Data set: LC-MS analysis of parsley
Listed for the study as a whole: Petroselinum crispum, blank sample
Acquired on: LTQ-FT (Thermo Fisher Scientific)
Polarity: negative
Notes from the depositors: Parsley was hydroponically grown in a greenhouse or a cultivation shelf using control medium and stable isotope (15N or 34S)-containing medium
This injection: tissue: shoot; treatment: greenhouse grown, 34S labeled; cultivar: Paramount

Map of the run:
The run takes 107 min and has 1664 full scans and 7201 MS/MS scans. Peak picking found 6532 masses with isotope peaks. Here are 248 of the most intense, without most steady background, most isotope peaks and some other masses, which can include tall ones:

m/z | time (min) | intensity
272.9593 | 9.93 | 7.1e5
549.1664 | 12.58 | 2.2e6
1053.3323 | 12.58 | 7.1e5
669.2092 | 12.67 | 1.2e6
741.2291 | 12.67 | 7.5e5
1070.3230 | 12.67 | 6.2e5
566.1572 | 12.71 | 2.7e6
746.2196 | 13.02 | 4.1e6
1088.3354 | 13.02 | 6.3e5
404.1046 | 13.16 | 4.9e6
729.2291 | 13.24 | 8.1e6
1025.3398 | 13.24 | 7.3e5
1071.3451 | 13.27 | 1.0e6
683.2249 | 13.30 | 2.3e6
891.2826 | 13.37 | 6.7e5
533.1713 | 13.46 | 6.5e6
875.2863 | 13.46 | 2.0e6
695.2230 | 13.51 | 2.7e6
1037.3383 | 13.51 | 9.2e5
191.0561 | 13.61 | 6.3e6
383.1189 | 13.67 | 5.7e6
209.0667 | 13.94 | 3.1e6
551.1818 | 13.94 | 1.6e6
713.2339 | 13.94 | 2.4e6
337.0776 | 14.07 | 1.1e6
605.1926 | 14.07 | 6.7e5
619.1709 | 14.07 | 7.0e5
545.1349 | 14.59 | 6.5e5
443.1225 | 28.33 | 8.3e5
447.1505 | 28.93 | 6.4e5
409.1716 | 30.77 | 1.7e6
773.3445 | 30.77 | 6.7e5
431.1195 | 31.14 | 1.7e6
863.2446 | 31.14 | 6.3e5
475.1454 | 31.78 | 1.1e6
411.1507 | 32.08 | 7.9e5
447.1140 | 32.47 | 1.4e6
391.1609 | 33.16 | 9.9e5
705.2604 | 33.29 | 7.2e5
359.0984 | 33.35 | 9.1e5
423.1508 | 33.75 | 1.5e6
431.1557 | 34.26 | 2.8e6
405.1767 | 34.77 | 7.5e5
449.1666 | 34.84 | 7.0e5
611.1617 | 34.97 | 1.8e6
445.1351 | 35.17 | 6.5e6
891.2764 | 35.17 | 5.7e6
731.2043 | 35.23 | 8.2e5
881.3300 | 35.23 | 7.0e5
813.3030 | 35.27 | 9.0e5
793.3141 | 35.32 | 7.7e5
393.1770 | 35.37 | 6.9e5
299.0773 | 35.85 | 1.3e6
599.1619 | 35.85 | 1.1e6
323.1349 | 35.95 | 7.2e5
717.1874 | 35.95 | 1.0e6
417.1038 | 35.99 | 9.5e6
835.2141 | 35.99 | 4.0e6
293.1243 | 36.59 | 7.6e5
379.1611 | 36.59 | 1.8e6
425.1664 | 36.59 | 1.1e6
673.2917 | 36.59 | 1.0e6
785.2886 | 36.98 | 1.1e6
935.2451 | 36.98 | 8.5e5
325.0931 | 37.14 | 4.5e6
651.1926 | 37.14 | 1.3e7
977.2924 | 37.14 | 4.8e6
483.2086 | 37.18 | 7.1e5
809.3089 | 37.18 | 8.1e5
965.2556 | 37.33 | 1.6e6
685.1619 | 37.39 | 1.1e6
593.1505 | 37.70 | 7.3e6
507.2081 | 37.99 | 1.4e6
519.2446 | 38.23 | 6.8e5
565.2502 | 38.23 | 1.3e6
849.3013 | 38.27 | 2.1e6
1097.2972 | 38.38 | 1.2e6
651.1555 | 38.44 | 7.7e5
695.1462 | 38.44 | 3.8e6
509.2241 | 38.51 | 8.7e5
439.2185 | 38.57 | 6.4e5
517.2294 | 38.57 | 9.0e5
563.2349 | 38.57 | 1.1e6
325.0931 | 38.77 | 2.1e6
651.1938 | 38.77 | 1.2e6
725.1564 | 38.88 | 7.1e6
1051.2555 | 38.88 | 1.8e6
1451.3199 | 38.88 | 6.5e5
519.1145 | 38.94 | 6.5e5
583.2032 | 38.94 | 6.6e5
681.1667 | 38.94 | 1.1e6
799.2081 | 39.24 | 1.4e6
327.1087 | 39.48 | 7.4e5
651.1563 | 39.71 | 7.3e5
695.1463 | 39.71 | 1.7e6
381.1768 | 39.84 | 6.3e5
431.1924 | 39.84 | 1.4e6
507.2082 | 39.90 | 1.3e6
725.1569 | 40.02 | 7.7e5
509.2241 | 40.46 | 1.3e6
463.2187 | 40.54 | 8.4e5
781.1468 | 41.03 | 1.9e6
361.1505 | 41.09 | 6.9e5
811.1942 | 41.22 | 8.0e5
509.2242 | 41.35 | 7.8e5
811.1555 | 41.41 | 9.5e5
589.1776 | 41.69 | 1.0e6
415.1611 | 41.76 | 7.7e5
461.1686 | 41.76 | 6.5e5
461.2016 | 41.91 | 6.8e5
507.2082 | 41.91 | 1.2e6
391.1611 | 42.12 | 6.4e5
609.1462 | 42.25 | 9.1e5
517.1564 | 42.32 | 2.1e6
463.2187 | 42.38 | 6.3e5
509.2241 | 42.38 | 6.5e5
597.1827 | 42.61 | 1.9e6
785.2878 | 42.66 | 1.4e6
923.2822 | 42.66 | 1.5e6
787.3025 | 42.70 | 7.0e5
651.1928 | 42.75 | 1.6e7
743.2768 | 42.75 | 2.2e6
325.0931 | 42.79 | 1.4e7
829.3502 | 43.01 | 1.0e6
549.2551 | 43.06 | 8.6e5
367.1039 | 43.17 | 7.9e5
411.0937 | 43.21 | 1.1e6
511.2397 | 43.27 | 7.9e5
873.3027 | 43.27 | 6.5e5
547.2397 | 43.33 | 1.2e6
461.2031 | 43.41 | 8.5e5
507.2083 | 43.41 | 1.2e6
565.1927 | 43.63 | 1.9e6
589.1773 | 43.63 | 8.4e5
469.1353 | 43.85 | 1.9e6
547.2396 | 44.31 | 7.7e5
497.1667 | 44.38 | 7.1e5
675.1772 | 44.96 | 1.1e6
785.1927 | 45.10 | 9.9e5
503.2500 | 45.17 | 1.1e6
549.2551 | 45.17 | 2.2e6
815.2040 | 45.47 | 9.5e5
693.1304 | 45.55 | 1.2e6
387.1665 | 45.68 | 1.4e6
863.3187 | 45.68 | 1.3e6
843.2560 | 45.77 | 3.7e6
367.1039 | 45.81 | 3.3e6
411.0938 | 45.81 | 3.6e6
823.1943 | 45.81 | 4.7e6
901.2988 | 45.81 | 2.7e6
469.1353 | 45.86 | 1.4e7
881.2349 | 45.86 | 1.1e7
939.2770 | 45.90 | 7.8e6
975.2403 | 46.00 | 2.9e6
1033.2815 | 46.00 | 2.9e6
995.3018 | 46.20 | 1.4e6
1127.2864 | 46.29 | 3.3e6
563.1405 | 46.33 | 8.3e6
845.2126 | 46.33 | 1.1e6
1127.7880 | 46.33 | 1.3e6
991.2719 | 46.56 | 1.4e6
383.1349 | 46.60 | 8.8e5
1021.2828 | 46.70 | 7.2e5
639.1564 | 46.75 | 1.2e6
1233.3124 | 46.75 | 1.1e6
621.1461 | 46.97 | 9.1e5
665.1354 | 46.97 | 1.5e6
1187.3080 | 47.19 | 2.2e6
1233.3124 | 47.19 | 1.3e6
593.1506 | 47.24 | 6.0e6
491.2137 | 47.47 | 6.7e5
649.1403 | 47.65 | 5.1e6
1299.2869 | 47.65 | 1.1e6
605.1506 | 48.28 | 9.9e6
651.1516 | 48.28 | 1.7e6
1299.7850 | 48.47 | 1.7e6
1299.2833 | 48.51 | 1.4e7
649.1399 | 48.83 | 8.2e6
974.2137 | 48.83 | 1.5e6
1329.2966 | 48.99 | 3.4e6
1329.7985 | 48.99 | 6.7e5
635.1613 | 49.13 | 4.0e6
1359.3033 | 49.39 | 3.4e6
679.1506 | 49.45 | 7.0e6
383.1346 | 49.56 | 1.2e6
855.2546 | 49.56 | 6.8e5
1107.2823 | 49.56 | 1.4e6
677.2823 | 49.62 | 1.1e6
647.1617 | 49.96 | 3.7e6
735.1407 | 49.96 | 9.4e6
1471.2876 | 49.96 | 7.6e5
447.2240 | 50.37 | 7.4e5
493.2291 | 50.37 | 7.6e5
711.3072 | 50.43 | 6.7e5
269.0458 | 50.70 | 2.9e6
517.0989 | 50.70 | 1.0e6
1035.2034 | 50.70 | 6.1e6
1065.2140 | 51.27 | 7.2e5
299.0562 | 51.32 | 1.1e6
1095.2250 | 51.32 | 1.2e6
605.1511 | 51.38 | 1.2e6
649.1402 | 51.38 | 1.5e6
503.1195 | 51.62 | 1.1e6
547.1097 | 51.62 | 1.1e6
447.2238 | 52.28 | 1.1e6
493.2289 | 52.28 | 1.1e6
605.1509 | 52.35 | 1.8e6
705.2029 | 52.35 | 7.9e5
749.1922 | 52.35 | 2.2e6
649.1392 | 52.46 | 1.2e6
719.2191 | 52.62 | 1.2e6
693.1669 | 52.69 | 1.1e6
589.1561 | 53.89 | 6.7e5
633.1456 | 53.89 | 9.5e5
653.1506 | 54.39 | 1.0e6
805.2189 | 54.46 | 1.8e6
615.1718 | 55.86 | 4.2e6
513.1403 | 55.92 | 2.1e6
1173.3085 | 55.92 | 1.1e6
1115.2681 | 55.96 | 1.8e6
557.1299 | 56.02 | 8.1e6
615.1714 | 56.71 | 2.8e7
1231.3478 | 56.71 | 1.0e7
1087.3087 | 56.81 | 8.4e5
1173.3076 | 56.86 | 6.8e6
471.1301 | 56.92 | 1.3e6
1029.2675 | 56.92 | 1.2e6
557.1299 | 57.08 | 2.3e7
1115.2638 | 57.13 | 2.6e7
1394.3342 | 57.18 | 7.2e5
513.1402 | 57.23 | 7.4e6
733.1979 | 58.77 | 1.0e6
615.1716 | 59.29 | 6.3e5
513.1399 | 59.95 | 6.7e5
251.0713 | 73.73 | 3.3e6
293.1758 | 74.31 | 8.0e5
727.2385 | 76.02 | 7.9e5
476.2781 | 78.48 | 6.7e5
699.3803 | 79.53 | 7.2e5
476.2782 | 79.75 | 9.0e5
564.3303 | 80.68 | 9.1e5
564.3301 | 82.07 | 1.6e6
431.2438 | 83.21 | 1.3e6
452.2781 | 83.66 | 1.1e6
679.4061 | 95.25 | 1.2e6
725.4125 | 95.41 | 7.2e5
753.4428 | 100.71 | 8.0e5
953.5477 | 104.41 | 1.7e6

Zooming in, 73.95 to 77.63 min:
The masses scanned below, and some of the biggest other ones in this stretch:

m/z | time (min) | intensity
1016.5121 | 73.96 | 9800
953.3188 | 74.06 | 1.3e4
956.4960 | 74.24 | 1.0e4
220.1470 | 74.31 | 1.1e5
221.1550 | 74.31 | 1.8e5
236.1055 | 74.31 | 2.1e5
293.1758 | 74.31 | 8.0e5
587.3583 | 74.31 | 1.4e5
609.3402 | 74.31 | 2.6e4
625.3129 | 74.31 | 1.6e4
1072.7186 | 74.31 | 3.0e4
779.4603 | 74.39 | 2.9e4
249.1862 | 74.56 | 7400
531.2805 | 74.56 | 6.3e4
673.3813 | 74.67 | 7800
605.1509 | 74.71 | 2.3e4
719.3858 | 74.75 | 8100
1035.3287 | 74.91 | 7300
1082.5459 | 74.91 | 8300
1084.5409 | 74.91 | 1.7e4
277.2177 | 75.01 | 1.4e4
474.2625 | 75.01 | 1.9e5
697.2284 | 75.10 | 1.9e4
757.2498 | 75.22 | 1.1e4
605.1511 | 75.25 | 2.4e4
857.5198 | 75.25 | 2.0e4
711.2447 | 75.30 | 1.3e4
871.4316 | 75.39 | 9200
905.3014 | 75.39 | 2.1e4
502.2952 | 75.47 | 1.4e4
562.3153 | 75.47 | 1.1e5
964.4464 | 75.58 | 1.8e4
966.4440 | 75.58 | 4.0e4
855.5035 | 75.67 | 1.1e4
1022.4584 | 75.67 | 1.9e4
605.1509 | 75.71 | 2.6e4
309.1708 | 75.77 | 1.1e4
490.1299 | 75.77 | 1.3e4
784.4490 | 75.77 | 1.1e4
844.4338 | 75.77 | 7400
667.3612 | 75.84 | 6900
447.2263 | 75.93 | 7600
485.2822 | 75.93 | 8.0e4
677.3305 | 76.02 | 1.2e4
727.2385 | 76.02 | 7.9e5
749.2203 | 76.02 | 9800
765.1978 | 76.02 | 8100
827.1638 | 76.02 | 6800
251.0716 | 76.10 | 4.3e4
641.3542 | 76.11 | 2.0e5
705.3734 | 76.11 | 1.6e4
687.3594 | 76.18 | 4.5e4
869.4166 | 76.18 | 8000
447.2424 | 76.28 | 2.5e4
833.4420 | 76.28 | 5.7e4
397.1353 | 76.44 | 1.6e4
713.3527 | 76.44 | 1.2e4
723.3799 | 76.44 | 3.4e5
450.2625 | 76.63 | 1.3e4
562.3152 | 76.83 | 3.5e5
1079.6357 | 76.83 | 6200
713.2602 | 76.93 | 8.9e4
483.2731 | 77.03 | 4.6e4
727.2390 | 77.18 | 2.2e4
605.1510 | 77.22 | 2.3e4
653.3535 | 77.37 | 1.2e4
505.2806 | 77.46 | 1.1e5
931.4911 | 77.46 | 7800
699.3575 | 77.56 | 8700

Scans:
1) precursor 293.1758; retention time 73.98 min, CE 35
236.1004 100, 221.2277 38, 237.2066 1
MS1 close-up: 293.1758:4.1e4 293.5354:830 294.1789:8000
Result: Ion formula C17H25O4-; adduct and structure open. Much of the strong signal is not assigned to this ion.

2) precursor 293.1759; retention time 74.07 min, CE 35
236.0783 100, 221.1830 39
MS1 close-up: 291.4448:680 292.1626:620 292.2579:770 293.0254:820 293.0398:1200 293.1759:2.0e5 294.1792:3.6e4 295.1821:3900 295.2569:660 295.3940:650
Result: Best ion formula, uncertain: C17H25O4-. A better scan would help confirm this. Much of the strong signal is not assigned to this ion.

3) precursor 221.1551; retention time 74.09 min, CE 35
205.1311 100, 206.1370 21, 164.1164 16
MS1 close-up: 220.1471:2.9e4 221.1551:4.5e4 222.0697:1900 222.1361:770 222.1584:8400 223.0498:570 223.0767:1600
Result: Best ion formula, uncertain: C14H21O2-. A better scan would help confirm this. Much of the strong signal is not assigned to this ion.

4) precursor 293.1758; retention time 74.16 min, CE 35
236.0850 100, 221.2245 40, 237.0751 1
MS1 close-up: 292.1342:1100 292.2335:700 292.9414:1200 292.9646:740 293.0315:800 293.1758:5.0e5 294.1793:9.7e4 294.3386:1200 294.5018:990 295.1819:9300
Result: Best ion formula, uncertain: C17H25O4-. Much of the strong signal is not assigned to this ion.

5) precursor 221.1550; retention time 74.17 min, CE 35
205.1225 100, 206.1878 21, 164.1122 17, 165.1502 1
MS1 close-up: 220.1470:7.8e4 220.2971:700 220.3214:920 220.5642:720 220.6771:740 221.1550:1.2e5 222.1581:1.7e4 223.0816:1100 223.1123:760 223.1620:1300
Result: C14H21O2-; most likely C14H22O2 as [M-H]-. No structure assigned. A better scan would help confirm this.
Ranked candidates for C14H22O2 [M-H]-: 2,5-Di-tert-butylhydroquinone, CC(C)(C)c1cc(O)c(C(C)(C)C)cc1O: 29%; 2,6-Di-tert-butylhydroquinone, CC(C)(C)c1cc(O)cc(C(C)(C)C)c1O: 4%; none of these: 67%
Fragment ions: m/z 205.1225 C13H17O2- loss of CH4

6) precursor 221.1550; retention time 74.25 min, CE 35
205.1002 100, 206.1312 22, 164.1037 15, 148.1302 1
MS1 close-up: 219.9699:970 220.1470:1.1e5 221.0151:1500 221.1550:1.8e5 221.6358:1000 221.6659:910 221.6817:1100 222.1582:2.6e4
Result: Best ion formula, uncertain: C14H21O2-. A better scan would help confirm this. Much of the strong signal is not assigned to this ion.

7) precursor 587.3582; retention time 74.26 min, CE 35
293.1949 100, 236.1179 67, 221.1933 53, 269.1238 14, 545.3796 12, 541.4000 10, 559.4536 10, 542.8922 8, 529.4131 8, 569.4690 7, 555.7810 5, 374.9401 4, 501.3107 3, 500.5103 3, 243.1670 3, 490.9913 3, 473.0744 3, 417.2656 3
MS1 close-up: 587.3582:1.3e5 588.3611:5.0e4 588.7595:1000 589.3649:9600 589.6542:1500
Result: Best ion formula, uncertain: C34H51O8-. A better scan would help confirm this.

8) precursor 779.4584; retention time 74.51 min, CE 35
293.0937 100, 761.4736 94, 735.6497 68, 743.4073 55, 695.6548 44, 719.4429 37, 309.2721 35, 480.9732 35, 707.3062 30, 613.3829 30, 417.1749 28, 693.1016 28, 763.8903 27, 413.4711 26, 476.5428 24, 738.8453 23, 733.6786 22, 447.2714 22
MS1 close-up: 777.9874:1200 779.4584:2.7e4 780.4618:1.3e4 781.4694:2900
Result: Best ion formula, uncertain: C42H67O13-. Much of the strong signal is not assigned to this ion.

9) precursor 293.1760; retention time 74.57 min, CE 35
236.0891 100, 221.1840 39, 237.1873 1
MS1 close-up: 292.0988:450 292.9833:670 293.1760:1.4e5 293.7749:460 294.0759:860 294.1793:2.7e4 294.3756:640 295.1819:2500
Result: Best ion formula, uncertain: C17H25O4-. Much of the strong signal is not assigned to this ion.

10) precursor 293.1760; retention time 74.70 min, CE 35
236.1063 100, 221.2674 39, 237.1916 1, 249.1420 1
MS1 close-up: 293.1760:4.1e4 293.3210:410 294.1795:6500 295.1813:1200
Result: Ion formula C17H25O4-; adduct and structure open.
Fragment ions: m/z 236.1063 C13H16O4-•

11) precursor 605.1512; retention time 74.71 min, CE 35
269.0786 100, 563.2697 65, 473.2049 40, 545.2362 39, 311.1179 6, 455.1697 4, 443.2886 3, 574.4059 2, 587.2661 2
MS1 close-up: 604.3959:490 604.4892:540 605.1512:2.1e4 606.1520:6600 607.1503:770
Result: Best ion formula, uncertain: C28H29O15-. A better scan would help confirm this. Much of the strong signal is not assigned to this ion.

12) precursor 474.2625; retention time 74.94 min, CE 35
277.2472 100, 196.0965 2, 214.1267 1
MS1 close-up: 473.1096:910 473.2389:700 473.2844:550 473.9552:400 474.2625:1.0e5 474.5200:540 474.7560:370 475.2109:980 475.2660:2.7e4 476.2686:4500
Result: Best ion formula, uncertain: C23H41NO7P-. A better scan would help confirm this.

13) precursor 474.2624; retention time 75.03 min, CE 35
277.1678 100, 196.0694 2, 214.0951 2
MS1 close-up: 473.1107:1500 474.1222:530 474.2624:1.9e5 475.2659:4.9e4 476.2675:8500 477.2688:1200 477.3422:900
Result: Tentatively the lipid LPE 18:3 (C23H42NO7P, [M-H]-). A better scan would help confirm this.
Fragment ions: m/z 277.1678 C16H23NO3-•

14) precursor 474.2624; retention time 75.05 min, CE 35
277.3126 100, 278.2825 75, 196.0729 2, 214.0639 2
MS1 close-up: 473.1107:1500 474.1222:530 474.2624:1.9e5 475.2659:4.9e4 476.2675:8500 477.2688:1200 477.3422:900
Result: Best ion formula, uncertain: C23H41NO7P-. A better scan would help confirm this.

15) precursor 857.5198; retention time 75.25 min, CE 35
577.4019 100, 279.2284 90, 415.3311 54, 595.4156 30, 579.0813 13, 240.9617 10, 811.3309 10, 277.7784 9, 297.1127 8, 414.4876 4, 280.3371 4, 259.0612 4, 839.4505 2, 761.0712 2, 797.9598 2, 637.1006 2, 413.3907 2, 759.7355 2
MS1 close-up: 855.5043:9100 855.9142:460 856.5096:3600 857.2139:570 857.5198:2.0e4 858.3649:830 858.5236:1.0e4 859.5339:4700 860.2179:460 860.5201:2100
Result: Tentatively the lipid PI 36:4 (C45H79O13P, [M-H]-).

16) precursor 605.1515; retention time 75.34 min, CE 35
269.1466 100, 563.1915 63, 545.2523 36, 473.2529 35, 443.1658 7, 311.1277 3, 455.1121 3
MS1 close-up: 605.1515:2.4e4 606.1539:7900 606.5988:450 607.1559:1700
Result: Best ion formula, uncertain: C28H29O15-. A better scan would help confirm this. Much of the strong signal is not assigned to this ion.

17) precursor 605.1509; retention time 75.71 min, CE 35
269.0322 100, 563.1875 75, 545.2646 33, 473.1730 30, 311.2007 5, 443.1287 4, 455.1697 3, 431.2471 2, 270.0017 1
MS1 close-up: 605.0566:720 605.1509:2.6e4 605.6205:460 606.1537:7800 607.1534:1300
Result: Best ion formula, uncertain: C28H29O15-. A better scan would help confirm this. Much of the strong signal is not assigned to this ion.

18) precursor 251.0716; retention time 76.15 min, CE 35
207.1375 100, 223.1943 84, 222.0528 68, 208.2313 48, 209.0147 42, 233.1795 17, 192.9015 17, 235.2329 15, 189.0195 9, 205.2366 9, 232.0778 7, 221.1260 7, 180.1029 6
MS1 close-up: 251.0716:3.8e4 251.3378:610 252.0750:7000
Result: Ion formula C16H11O3-; adduct and structure open. A better scan would help confirm this.

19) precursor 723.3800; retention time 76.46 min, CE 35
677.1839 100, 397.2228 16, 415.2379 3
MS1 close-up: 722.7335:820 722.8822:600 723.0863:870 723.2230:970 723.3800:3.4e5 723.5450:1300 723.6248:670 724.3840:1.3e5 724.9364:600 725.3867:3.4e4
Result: Best ion formula, uncertain: C34H59O16-. Much of the strong signal is not assigned to this ion.

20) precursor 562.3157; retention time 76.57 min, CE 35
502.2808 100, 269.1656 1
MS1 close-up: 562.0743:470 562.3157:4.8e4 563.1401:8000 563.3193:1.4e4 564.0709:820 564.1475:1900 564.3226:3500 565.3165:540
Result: Best ion formula, uncertain: C27H49NO9P-. A better scan would help confirm this. Much of the strong signal is not assigned to this ion.

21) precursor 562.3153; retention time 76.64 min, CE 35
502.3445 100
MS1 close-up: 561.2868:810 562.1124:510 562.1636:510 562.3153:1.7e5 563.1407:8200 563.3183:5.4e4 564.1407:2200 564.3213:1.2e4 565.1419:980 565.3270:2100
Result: Best ion formula, uncertain: C27H49NO9P-. A better scan would help confirm this. Much of the strong signal is not assigned to this ion.

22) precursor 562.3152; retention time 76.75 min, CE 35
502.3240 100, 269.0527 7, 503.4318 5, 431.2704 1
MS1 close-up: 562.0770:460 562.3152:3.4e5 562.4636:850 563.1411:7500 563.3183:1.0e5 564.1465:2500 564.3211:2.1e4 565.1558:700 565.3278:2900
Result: Best ion formula, uncertain: C27H49NO9P-. A better scan would help confirm this. Much of the strong signal is not assigned to this ion.

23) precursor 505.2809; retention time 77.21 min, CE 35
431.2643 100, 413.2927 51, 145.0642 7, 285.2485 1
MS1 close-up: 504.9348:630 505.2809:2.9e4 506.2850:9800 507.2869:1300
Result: Best ion formula, uncertain: C28H41O8-. A better scan would help confirm this.

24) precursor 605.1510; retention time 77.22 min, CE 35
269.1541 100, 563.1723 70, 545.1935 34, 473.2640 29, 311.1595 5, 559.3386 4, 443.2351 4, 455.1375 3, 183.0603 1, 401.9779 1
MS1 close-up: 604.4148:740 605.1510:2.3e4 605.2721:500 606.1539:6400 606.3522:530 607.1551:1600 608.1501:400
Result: Best ion formula, uncertain: C28H29O15-. A better scan would help confirm this. Much of the strong signal is not assigned to this ion.

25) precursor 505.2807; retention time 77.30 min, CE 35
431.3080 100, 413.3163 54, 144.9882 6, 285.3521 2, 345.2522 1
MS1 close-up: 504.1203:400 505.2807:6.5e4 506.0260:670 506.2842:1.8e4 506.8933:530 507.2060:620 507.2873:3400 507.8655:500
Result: Best ion formula, uncertain: C28H41O8-. A better scan would help confirm this. Much of the strong signal is not assigned to this ion.

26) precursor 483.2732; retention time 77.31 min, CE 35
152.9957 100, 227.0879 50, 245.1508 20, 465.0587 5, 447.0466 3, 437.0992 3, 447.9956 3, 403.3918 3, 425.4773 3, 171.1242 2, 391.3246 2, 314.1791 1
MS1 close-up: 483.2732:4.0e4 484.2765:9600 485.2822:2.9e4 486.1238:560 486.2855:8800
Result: C22H44O9P-; most likely C22H45O9P as [M-H]-. No structure assigned.
Fragment ions: m/z 152.9957 C3H6O5P-

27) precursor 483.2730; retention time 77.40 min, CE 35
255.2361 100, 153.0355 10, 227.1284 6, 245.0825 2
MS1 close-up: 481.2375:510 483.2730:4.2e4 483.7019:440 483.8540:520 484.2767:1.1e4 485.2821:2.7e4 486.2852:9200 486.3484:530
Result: Best ion formula, uncertain: C22H44O9P-. A better scan would help confirm this. Much of the strong signal is not assigned to this ion.

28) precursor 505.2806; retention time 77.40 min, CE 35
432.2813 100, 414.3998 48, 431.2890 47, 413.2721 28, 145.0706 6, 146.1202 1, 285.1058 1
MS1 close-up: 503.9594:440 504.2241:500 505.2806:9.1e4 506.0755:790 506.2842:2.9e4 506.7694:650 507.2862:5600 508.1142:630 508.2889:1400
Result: Best ion formula, uncertain: C28H41O8-. A better scan would help confirm this. Much of the strong signal is not assigned to this ion.

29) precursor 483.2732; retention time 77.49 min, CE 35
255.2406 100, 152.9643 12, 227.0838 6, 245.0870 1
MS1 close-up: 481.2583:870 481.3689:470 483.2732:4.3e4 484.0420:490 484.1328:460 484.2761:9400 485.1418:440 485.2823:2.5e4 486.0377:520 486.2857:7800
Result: Best ion formula, uncertain: C22H44O9P-. Much of the strong signal is not assigned to this ion.

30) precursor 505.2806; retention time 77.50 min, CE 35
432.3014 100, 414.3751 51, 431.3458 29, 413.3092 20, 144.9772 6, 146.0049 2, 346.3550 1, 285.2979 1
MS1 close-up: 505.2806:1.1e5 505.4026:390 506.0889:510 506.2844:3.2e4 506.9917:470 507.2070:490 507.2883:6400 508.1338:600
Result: Best ion formula, uncertain: C28H41O8-. A better scan would help confirm this. Much of the strong signal is not assigned to this ion.

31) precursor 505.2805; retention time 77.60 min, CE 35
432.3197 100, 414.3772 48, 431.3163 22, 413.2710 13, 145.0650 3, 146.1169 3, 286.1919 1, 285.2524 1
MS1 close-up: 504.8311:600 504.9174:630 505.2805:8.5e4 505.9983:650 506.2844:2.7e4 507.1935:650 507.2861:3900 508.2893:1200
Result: Best ion formula, uncertain: C28H41O8-. A better scan would help confirm this. Much of the strong signal is not assigned to this ion.

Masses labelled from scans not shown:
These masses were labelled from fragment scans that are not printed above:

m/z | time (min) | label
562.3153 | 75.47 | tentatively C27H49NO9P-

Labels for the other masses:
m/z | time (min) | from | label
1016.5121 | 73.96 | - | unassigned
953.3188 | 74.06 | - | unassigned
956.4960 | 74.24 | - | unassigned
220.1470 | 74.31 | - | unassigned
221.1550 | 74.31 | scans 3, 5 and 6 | probably C14H22O2 [M-H]-
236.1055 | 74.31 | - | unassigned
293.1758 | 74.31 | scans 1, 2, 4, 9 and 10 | probably C17H25O4- (the spectrum may be mixed)
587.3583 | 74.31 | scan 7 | tentatively C34H51O8-
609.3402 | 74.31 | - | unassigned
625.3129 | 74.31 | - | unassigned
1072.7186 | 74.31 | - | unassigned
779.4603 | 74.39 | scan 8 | tentatively C42H67O13- (the spectrum may be mixed)
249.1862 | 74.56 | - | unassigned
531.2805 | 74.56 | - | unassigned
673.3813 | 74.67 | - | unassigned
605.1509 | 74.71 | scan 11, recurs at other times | tentatively C28H29O15- (the spectrum may be mixed) (perhaps background, or a peak's tail)
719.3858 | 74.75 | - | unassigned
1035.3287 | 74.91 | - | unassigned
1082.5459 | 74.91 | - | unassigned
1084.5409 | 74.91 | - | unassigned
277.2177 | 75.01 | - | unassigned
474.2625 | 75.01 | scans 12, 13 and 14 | tentatively LPE 18:3, C23H42NO7P [M-H]-
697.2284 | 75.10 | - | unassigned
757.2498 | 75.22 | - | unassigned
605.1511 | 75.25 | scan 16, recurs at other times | tentatively C28H29O15- (the spectrum may be mixed) (perhaps background, or a peak's tail)
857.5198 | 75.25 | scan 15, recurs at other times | tentatively PI 36:4, C45H79O13P [M-H]- (perhaps background, or a peak's tail)
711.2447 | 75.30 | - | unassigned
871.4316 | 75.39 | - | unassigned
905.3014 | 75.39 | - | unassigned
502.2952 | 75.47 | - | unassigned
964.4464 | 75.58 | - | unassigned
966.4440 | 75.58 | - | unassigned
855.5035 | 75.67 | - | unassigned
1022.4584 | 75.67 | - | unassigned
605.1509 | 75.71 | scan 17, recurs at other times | tentatively C28H29O15- (the spectrum may be mixed) (perhaps background, or a peak's tail)
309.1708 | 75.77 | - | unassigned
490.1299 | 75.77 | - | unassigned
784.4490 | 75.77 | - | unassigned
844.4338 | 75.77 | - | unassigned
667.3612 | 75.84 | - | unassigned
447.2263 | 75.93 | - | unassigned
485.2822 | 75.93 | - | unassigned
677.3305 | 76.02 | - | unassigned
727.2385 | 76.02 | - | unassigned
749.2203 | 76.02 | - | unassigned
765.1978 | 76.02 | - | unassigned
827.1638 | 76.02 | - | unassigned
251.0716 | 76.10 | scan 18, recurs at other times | probably C16H11O3- (perhaps background, or a peak's tail)
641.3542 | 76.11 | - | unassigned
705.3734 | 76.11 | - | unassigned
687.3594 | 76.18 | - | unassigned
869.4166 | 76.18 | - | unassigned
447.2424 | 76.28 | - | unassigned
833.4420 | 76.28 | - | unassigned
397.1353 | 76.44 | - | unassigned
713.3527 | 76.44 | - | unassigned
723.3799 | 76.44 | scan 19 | tentatively C34H59O16- (the spectrum may be mixed)
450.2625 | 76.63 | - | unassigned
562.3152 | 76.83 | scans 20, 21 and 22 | tentatively C27H49NO9P- (the spectrum may be mixed)
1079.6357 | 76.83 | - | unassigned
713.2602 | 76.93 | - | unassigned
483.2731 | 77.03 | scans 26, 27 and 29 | probably C22H45O9P [M-H]-
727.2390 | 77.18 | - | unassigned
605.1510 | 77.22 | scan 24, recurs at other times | tentatively C28H29O15- (the spectrum may be mixed) (perhaps background, or a peak's tail)
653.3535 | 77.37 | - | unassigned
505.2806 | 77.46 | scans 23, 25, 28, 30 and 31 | tentatively C28H41O8-
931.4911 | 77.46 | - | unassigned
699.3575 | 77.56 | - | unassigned